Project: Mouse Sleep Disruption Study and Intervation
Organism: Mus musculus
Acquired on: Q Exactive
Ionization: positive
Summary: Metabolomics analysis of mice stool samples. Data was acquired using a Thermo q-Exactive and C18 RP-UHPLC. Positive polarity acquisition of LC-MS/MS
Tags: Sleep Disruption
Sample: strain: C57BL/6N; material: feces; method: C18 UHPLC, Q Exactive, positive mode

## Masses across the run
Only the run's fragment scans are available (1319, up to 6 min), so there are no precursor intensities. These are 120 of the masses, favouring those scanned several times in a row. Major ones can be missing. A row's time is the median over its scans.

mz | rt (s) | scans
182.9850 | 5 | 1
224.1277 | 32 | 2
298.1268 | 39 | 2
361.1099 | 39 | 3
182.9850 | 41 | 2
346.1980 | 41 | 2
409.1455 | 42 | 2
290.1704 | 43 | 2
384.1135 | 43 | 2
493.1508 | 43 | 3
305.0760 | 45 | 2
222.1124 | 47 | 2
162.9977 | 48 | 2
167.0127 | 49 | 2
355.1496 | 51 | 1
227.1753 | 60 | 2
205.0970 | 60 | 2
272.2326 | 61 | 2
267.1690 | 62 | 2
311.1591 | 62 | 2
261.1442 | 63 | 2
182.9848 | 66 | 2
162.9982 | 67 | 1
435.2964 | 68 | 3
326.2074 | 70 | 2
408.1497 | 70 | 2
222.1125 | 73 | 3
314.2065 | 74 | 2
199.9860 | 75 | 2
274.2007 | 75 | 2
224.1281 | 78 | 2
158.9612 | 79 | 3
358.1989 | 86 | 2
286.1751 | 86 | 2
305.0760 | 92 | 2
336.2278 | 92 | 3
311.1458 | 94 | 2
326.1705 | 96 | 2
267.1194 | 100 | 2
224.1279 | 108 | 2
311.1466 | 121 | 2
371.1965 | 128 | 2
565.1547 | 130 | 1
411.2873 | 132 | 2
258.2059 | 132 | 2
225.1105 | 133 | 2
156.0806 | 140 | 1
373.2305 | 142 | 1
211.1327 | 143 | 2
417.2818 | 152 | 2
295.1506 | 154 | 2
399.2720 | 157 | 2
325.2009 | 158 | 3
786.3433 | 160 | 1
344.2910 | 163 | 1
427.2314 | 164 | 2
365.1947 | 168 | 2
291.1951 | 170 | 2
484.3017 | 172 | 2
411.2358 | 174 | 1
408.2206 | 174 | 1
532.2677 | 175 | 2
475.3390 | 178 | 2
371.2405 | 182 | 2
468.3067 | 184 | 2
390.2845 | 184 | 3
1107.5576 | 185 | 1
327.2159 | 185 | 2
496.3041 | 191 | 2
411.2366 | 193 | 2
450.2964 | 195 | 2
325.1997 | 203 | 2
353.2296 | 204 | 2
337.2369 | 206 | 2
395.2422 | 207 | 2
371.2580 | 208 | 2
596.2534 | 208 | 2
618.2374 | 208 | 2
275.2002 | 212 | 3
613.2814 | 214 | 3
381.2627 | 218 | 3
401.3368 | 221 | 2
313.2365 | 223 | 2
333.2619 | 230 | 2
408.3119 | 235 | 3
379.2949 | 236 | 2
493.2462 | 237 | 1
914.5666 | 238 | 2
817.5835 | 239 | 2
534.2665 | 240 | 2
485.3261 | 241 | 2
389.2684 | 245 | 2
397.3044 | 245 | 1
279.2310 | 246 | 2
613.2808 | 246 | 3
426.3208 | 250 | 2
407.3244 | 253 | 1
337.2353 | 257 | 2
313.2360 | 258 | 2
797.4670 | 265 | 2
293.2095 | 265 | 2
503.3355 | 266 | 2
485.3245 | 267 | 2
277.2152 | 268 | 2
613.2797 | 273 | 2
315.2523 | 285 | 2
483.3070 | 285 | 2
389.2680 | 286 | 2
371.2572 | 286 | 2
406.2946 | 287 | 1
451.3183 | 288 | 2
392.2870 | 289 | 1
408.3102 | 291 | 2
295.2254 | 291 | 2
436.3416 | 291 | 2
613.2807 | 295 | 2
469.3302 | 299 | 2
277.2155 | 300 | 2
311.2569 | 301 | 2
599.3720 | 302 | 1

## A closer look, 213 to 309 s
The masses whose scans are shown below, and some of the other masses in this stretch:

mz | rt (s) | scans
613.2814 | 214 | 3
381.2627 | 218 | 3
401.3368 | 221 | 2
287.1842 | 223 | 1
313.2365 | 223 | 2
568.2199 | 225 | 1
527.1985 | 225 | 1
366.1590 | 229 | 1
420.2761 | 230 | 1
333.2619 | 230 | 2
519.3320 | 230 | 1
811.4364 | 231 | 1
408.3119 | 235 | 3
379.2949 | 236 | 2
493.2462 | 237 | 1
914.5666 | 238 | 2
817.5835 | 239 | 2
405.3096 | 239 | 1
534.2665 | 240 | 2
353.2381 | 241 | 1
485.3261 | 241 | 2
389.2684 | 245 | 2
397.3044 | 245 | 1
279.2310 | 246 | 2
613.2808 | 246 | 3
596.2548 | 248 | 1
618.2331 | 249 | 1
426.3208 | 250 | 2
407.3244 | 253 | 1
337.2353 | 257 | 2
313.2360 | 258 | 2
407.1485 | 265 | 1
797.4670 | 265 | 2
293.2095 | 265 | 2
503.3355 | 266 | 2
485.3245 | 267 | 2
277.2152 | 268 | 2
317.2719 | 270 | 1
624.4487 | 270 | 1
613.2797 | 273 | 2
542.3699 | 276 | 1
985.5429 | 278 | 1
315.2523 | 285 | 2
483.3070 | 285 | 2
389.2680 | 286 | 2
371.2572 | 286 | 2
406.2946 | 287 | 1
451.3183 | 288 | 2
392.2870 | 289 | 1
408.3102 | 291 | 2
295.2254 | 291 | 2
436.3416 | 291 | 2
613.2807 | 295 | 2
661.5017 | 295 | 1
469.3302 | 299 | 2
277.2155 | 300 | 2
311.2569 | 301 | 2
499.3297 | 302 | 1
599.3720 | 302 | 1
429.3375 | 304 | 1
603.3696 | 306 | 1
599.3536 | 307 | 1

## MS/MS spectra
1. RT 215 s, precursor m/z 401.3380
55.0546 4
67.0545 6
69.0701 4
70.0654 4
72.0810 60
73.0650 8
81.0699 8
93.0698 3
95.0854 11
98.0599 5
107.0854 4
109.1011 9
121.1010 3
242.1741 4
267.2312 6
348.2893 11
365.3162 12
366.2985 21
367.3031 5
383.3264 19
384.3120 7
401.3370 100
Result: Ion C22H45N2O4+, likely [M+H]+ of C22H44N2O4; structure open.
Peak formulas, by exact mass:
  55.0546 C4H7+
  67.0545 C5H7+
  69.0701 C5H9+
  70.0654 C4H8N+
  72.0810 C4H10N+
  73.0650 C4H9O+
  81.0699 C6H9+
  93.0698 C7H9+
  95.0854 C7H11+
  98.0599 C5H8NO+
  107.0854 C8H11+
  109.1011 C8H13+
  242.1741 C13H24NO3+
  267.2312 C17H31O2+
  348.2893 C22H38NO2+ (loss of 2 H2O + NH3)
  365.3162 C22H41N2O2+ (loss of 2 H2O)
  366.2985 C22H40NO3+ (loss of H2O + NH3)
  383.3264 C22H43N2O3+ (loss of H2O)
  384.3120 C22H42NO4+ (loss of NH3)
  401.3370 C22H45N2O4+ (precursor)

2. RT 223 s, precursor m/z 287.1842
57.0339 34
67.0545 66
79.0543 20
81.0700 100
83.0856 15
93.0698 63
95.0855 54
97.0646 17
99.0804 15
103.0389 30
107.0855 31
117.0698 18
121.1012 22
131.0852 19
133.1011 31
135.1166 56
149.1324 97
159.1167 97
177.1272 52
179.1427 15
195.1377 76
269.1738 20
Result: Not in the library, but it fragments like Dodecanedioic acid (O=C(O)CCCCCCCCCCC(=O)O) offset by +56.0262 = +C3H4O. 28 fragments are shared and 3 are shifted. That gives C15H26O5 ([M+H]+). Treat the relationship as a lead only.
Peak formulas, by exact mass:
  57.0339 C3H5O+
  67.0545 C5H7+
  79.0543 C6H7+
  81.0700 C6H9+
  83.0856 C6H11+
  93.0698 C7H9+
  95.0855 C7H11+
  97.0646 C6H9O+
  99.0804 C6H11O+
  107.0855 C8H11+
  117.0698 C9H9+
  131.0852 C10H11+
  133.1011 C10H13+
  135.1166 C10H15+
  149.1324 C11H17+
  159.1167 C12H15+
  177.1272 C12H17O+
  179.1427 C12H19O+
  195.1377 C12H19O2+ (loss of C3H8O3)
  269.1738 C15H25O4+ (loss of H2O)

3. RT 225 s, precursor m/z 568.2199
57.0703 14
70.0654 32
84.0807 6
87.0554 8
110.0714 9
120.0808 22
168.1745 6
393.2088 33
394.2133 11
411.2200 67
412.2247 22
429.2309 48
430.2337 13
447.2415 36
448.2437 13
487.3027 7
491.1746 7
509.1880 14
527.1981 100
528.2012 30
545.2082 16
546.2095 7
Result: Small ions: 168.1745 C11H22N+, 120.0808 C8H10N+, 87.0554 C3H7N2O+, 84.0807 C5H10N+, 70.0654 C4H8N+, 57.0703 C4H9+. Possible markers: 120.0808 (phenylalanine immonium), 70.0654 (proline immonium).

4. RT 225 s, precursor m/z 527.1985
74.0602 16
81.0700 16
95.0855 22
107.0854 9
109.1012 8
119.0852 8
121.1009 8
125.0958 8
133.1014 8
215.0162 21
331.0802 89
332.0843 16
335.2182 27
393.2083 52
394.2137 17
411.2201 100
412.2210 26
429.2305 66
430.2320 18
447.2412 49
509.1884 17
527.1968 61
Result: Level 4: C24H28FN8O3S+.
Peak formulas, by exact mass:
  74.0602 C3H8NO+
  81.0700 C6H9+
  95.0855 C7H11+
  107.0854 C8H11+
  109.1012 C8H13+
  119.0852 C9H11+
  125.0958 C8H13O+
  447.2412 C24H28FN8+ (loss of SO3)
  509.1884 C24H26FN8O2S+ (loss of H2O)
  527.1968 C24H28FN8O3S+ (precursor)

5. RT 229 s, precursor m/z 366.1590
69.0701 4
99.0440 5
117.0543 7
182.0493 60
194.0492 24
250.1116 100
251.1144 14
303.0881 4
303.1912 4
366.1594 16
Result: Ion C16H24N5O3S+, likely [M+H]+ of C16H23N5O3S; structure open.
Ranked candidates for C16H23N5O3S [M+H]+:
  CSc1nc(NCC=C(C)C)c2ncn(C3CC(O)C(CO)O3)c2n1 (in silico): 0.19
  not listed: 0.81
Peak formulas, by exact mass:
  99.0440 C5H7O2+
  117.0543 C5H9O3+
  182.0493 C6H8N5S+
  194.0492 C7H8N5S+
  250.1116 C11H16N5S+
  366.1594 C16H24N5O3S+ (precursor)

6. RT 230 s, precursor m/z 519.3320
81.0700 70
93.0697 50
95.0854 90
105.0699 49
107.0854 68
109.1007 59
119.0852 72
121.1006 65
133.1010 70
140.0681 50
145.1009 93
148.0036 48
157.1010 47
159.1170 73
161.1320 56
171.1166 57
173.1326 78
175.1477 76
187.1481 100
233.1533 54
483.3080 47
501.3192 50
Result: Tentative composition C30H47O7+.
Peak formulas, by exact mass:
  81.0700 C6H9+
  93.0697 C7H9+
  95.0854 C7H11+
  105.0699 C8H9+
  107.0854 C8H11+
  109.1007 C8H13+
  119.0852 C9H11+
  133.1010 C10H13+
  145.1009 C11H13+
  157.1010 C12H13+
  159.1170 C12H15+
  161.1320 C12H17+
  171.1166 C13H15+
  173.1326 C13H17+
  175.1477 C13H19+
  187.1481 C14H19+
  233.1533 C15H21O2+
  483.3080 C30H43O5+ (loss of 2 H2O)
  501.3192 C30H45O6+ (loss of H2O)

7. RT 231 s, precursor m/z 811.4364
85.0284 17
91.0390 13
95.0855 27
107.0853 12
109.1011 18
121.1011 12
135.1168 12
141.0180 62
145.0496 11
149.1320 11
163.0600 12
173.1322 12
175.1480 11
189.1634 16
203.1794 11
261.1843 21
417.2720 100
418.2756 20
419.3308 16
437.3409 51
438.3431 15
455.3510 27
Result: Small ions: 173.1322 C13H17+, 149.1320 C11H17+, 135.1168 C10H15+, 109.1011 C8H13+, 107.0853 C8H11+, 95.0855 C7H11+, 91.0390 C3H7O3+, 85.0284 C4H5O2+.

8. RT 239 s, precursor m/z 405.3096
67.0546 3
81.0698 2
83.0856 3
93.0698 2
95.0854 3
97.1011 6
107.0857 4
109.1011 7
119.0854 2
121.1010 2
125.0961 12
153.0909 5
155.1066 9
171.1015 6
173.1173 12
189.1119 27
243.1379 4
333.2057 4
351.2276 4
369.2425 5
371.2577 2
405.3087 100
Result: Ion C22H42N2NaO3+, likely [M+Na]+ of C22H42N2O3; structure open. This ion alone may not settle the call.
Peak formulas, by exact mass:
  67.0546 C5H7+
  81.0698 C6H9+
  83.0856 C6H11+
  93.0698 C7H9+
  95.0854 C7H11+
  97.1011 C7H13+
  107.0857 C8H11+
  109.1011 C8H13+
  119.0854 C9H11+
  125.0961 C8H13O+
  153.0909 C9H13O2+
  155.1066 C9H15O2+
  171.1015 C9H15O3+
  173.1173 C9H17O3+
  405.3087 C22H42N2NaO3+ (precursor)

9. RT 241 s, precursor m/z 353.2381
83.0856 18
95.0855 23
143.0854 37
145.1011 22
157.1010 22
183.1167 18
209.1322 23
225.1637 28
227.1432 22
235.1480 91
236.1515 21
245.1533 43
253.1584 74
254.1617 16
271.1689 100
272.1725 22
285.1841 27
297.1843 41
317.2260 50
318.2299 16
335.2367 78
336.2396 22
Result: Small ions: 145.1011 C11H13+, 143.0854 C11H11+, 95.0855 C7H11+, 83.0856 C6H11+.

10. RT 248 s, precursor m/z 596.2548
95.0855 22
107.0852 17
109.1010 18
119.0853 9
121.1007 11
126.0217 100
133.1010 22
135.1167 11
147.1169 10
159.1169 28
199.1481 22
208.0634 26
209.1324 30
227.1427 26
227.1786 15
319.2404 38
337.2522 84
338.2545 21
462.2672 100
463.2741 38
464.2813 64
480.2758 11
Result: Tentatively 3-Sulfocholyltaurine, CC(CCC(=O)NCCS(=O)(=O)O)C1CCC2C3C(O)CC4CC(OS(=O)(=O)O)CCC4(C)C3CC(O)C12C or a related isomer (C26H45NO10S2, [M+H]+).
Ranked candidates for C26H45NO10S2 [M+H]+:
  3-Sulfocholyltaurine, CC(CCC(=O)NCCS(=O)(=O)O)C1CCC2C3C(O)CC4CC(OS(=O)(=O)O)CCC4(C)C3CC(O)C12C: 0.09
  CC(CCC(=O)NCCS(=O)(=O)O)C1CCC2C3C(OS(=O)(=O)O)CC4CC(O)CCC4(C)C3CC(O)C12C: 0.09
  CC(CCC(=O)NCCS(=O)(=O)O)C1CCC2C3C(OS(=O)(=O)O)C(O)C4CC(O)CCC4(C)C3CCC12C: 0.05
  not listed: 0.77
Peak formulas, by exact mass:
  95.0855 C7H11+
  107.0852 C8H11+
  109.1010 C8H13+
  119.0853 C9H11+
  126.0217 C2H8NO3S+
  133.1010 C10H13+
  135.1167 C10H15+
  147.1169 C11H15+
  159.1169 C12H15+
  199.1481 C15H19+
  208.0634 C7H14NO4S+
  209.1324 C16H17+
  227.1427 C16H19O+
  227.1786 C17H23+
  319.2404 C24H31+
  337.2522 C24H33O+
  463.2741 C23H43O7S+

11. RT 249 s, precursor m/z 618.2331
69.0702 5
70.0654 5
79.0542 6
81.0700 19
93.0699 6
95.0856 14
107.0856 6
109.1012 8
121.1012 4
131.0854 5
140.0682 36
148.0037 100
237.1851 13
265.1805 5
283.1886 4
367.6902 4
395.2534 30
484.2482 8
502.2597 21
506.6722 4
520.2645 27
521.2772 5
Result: Comes out with scan 10, and the two masses fit one molecule, C26H45NO10S2, as [M+H]+ there and [M+Na]+ here. The ion is then C26H45NNaO10S2+.
Peak formulas, by exact mass:
  69.0702 C5H9+
  70.0654 C4H8N+
  79.0542 C6H7+
  81.0700 C6H9+
  93.0699 C7H9+
  95.0856 C7H11+
  107.0856 C8H11+
  109.1012 C8H13+
  131.0854 C10H11+
  140.0682 C5H11NNaO2+
  237.1851 C15H25O2+
  265.1805 C16H25O3+
  521.2772 C25H45O9S+ (loss of CNNaOS)

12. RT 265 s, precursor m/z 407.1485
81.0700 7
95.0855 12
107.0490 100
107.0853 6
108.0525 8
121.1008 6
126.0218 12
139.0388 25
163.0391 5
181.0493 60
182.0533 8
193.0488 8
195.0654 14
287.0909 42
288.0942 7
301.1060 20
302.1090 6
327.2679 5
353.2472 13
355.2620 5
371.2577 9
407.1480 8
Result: Ion C24H23O6+, likely [M+H]+ of C24H22O6; structure open.
Peak formulas, by exact mass:
  81.0700 C6H9+
  95.0855 C7H11+
  107.0490 C7H7O+
  107.0853 C8H11+
  139.0388 C7H7O3+
  163.0391 C9H7O3+
  181.0493 C9H9O4+
  193.0488 C10H9O4+
  195.0654 C10H11O4+
  287.0909 C16H15O5+
  301.1060 C17H17O5+
  407.1480 C24H23O6+ (precursor)

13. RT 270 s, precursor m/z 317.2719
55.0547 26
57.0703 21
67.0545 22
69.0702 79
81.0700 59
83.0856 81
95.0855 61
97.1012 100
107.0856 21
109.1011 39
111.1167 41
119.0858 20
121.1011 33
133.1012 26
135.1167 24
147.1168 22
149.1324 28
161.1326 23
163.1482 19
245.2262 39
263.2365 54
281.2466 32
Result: Small ions: 111.1167 C8H15+, 109.1011 C8H13+, 107.0856 C8H11+, 97.1012 C7H13+, 95.0855 C7H11+, 83.0856 C6H11+, 81.0700 C6H9+, 69.0702 C5H9+, 67.0545 C5H7+, 57.0703 C4H9+, 55.0547 C4H7+.

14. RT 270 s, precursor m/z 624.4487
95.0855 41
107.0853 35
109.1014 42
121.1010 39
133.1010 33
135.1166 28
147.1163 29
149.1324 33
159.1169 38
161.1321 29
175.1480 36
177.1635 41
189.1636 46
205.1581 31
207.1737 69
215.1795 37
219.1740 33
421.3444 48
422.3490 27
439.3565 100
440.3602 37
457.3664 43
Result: Composition C35H62NO8+; not identified further.
Peak formulas, by exact mass:
  95.0855 C7H11+
  107.0853 C8H11+
  109.1014 C8H13+
  133.1010 C10H13+
  135.1166 C10H15+
  147.1163 C11H15+
  149.1324 C11H17+
  159.1169 C12H15+
  161.1321 C12H17+
  175.1480 C13H19+
  177.1635 C13H21+
  189.1636 C14H21+
  205.1581 C14H21O+
  207.1737 C14H23O+
  215.1795 C16H23+
  219.1740 C15H23O+
  422.3490 C22H48NO6+
  457.3664 C30H49O3+

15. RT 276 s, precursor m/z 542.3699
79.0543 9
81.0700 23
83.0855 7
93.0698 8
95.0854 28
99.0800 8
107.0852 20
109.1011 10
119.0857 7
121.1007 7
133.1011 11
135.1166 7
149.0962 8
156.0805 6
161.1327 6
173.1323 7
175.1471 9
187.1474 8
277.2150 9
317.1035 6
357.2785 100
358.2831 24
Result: Tentative composition C29H52NO8+. A better scan would help confirm this.

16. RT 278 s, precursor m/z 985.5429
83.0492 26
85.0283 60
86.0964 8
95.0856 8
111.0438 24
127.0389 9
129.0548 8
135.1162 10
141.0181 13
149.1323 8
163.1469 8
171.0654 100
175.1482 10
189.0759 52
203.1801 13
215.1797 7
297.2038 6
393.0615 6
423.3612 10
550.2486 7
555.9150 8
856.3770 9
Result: Ion C50H81O19+, likely [M+H]+ of C50H80O19; structure open. Class: Prenol lipids.
Peak formulas, by exact mass:
  83.0492 C5H7O+
  85.0283 C4H5O2+
  95.0856 C7H11+
  111.0438 C6H7O2+
  127.0389 C6H7O3+
  129.0548 C6H9O3+
  135.1162 C10H15+
  141.0181 C6H5O4+
  149.1323 C11H17+
  163.1469 C12H19+
  171.0654 C8H11O4+
  175.1482 C13H19+
  189.0759 C8H13O5+
  203.1801 C15H23+
  215.1797 C16H23+
  393.0615 C21H13O8+
  423.3612 C30H47O+

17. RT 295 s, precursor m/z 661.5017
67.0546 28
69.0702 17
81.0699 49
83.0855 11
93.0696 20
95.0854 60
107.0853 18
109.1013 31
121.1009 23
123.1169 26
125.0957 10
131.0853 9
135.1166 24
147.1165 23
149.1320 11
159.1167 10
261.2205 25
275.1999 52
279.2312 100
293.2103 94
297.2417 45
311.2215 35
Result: Tentative formulas, best first: C40H69O7+ 0.57. Top candidate: [M+H]+ of C40H68O7. Under C40H69O7+: fragment formulas: 311.2215 C18H31O4+, 297.2417 C18H33O3+, 293.2103 C18H29O3+, 279.2312 C18H31O2+, 275.1999 C18H27O2+, 261.2205 C18H29O+, 159.1167 C12H15+, 149.1320 C11H17+, 147.1165 C11H15+, 135.1166 C10H15+, 131.0853 C10H11+, 125.0957 C8H13O+, 123.1169 C9H15+, 109.1013 C8H13+, 107.0853 C8H11+, 95.0854 C7H11+, 93.0696 C7H9+, 83.0855 C6H11+, 81.0699 C6H9+, 69.0702 C5H9+, 67.0546 C5H7+.

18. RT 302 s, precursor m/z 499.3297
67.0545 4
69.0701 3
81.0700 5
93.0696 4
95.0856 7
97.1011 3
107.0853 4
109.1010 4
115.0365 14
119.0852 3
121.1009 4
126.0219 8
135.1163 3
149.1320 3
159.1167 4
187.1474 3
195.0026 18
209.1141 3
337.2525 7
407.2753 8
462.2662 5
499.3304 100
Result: Small ions: 159.1167 C12H15+, 149.1320 C11H17+, 135.1163 C10H15+, 119.0852 C9H11+, 109.1010 C8H13+, 107.0853 C8H11+, 97.1011 C7H13+, 95.0856 C7H11+, 93.0696 C7H9+, 81.0700 C6H9+, 69.0701 C5H9+, 67.0545 C5H7+.

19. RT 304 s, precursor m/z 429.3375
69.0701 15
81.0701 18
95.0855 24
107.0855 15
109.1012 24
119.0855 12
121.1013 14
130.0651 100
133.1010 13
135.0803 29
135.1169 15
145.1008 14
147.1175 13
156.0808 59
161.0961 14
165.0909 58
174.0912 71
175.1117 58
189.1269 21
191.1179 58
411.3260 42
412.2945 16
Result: Tentative composition C28H45O3+.
Peak formulas, by exact mass:
  69.0701 C5H9+
  81.0701 C6H9+
  95.0855 C7H11+
  107.0855 C8H11+
  109.1012 C8H13+
  119.0855 C9H11+
  133.1010 C10H13+
  135.0803 C9H11O+
  135.1169 C10H15+
  145.1008 C11H13+
  147.1175 C11H15+
  161.0961 C11H13O+
  165.0909 C10H13O2+
  175.1117 C12H15O+
  189.1269 C13H17O+
  411.3260 C28H43O2+ (loss of H2O)

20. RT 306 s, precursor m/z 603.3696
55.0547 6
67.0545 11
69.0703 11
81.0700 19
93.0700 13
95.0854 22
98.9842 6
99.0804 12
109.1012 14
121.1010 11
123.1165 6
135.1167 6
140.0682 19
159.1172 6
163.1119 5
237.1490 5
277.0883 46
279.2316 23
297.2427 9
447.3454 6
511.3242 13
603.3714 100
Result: Small ions: 163.1119 C11H15O+, 159.1172 C12H15+, 135.1167 C10H15+, 123.1165 C9H15+, 109.1012 C8H13+, 95.0854 C7H11+, 93.0700 C7H9+, 81.0700 C6H9+, 69.0703 C5H9+, 67.0545 C5H7+, 55.0547 C4H7+.

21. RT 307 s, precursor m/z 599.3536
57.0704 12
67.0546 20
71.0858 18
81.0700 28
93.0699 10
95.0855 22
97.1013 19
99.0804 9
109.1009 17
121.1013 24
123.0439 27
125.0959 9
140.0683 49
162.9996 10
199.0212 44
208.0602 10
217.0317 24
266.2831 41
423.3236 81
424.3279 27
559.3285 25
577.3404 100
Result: Tentative composition C33H52NaO8+.
Ranked candidates for C33H52O8 [M+Na]+:
  calcidiol 3-O-(beta-glucuronide), C=C1CCC(OC2OC(C(=O)O)C(O)C(O)C2O)CC1=CC=C1CCCC2(C)C1CCC2C(C)CCCC(C)(C)O: 0.14
  calcidiol 25-O-(beta-glucuronide), C=C1CCC(O)CC1=CC=C1CCCC2(C)C1CCC2C(C)CCCC(C)(C)OC1OC(C(=O)O)C(O)C(O)C1O: 0.11
  C=C1CC(O)CCC1=CC=C1CCCC2(C)C1CCC2C(C)CCCC(C)(C)OC1OC(C(=O)O)C(O)C(O)C1O: 0.06
  not listed: 0.69
Peak formulas, by exact mass:
  57.0704 C4H9+
  67.0546 C5H7+
  71.0858 C5H11+
  81.0700 C6H9+
  93.0699 C7H9+
  95.0855 C7H11+
  97.1013 C7H13+
  99.0804 C6H11O+
  109.1009 C8H13+
  123.0439 C7H7O2+
  125.0959 C8H13O+
  162.9996 C6H4NaO4+
  199.0212 C6H8NaO6+
  217.0317 C6H10NaO7+
  423.3236 C27H44NaO2+

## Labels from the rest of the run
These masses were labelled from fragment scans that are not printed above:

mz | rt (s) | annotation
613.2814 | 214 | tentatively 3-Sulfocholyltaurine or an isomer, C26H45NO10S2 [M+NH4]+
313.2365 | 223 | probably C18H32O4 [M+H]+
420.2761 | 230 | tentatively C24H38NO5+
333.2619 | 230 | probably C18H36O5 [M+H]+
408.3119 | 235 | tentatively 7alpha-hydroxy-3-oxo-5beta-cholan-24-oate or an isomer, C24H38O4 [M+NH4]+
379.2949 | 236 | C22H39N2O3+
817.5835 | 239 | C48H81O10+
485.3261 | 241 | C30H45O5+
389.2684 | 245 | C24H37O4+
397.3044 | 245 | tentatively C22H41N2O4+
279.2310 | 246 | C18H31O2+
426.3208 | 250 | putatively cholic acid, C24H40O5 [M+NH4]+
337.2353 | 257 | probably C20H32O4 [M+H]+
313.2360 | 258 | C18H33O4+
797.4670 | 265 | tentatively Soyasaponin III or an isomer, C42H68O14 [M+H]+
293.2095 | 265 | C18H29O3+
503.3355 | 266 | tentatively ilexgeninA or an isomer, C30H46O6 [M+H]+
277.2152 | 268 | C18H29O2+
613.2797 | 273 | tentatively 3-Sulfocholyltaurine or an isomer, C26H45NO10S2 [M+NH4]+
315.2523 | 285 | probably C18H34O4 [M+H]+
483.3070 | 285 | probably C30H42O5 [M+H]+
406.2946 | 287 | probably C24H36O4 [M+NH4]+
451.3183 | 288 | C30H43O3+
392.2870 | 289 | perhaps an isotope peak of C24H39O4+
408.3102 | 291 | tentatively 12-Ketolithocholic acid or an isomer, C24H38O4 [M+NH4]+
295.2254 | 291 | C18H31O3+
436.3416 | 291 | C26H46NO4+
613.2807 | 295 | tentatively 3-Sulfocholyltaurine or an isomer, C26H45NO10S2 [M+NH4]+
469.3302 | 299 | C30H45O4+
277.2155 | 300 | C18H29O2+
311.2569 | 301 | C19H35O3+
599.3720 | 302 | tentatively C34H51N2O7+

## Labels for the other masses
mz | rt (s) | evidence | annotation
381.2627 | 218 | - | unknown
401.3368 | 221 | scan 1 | probably C22H44N2O4 [M+H]+
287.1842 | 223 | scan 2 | probably C15H26O5 [M+H]+
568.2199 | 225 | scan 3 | unknown
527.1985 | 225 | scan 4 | C24H28FN8O3S+
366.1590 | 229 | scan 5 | probably C16H23N5O3S [M+H]+
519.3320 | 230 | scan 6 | tentatively C30H47O7+
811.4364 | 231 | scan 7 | unknown
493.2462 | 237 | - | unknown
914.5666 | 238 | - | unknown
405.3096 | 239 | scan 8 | probably C22H42N2O3 [M+Na]+
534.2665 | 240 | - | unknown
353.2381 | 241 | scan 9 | unknown
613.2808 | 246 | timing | probably [M+NH4]+ of the molecule that gives 596.2548 (tentatively 3-Sulfocholyltaurine or an isomer)
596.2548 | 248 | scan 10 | tentatively 3-Sulfocholyltaurine or an isomer, C26H45NO10S2 [M+H]+
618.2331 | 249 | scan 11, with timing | probably [M+Na]+ of the molecule that gives 596.2548 (tentatively 3-Sulfocholyltaurine or an isomer)
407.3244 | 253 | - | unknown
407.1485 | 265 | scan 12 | probably C24H22O6 [M+H]+
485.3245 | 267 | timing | probably [M+H-H2O]+ of the molecule that gives 503.3355 (tentatively ilexgeninA or an isomer)
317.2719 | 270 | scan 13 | unknown
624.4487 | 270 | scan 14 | C35H62NO8+
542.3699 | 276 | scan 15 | tentatively C29H52NO8+
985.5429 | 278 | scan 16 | probably C50H80O19 [M+H]+
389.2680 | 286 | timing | probably [M+H]+ of the molecule that gives 406.2946 (C24H36O4)
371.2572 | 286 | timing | probably [M+H-H2O]+ of the molecule that gives 406.2946 (C24H36O4)
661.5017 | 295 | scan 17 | unknown
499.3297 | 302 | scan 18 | unknown
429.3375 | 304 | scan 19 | tentatively C28H45O3+
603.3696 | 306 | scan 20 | unknown
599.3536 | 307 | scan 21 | tentatively C33H52NaO8+

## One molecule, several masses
- At 248 s, 3 masses probably come from one molecule, tentatively 3-Sulfocholyltaurine or an isomer (C26H45NO10S2): 596.2548 [M+H]+, 618.2331 [M+Na]+ and 613.2808 [M+NH4]+.
- At 266 s, 2 masses probably come from one molecule, tentatively ilexgeninA or an isomer (C30H46O6): 503.3355 [M+H]+ and 485.3245 [M+H-H2O]+.
- At 287 s, 3 masses probably come from one molecule, C24H36O4: 406.2946 [M+NH4]+, 389.2680 [M+H]+ and 371.2572 [M+H-H2O]+.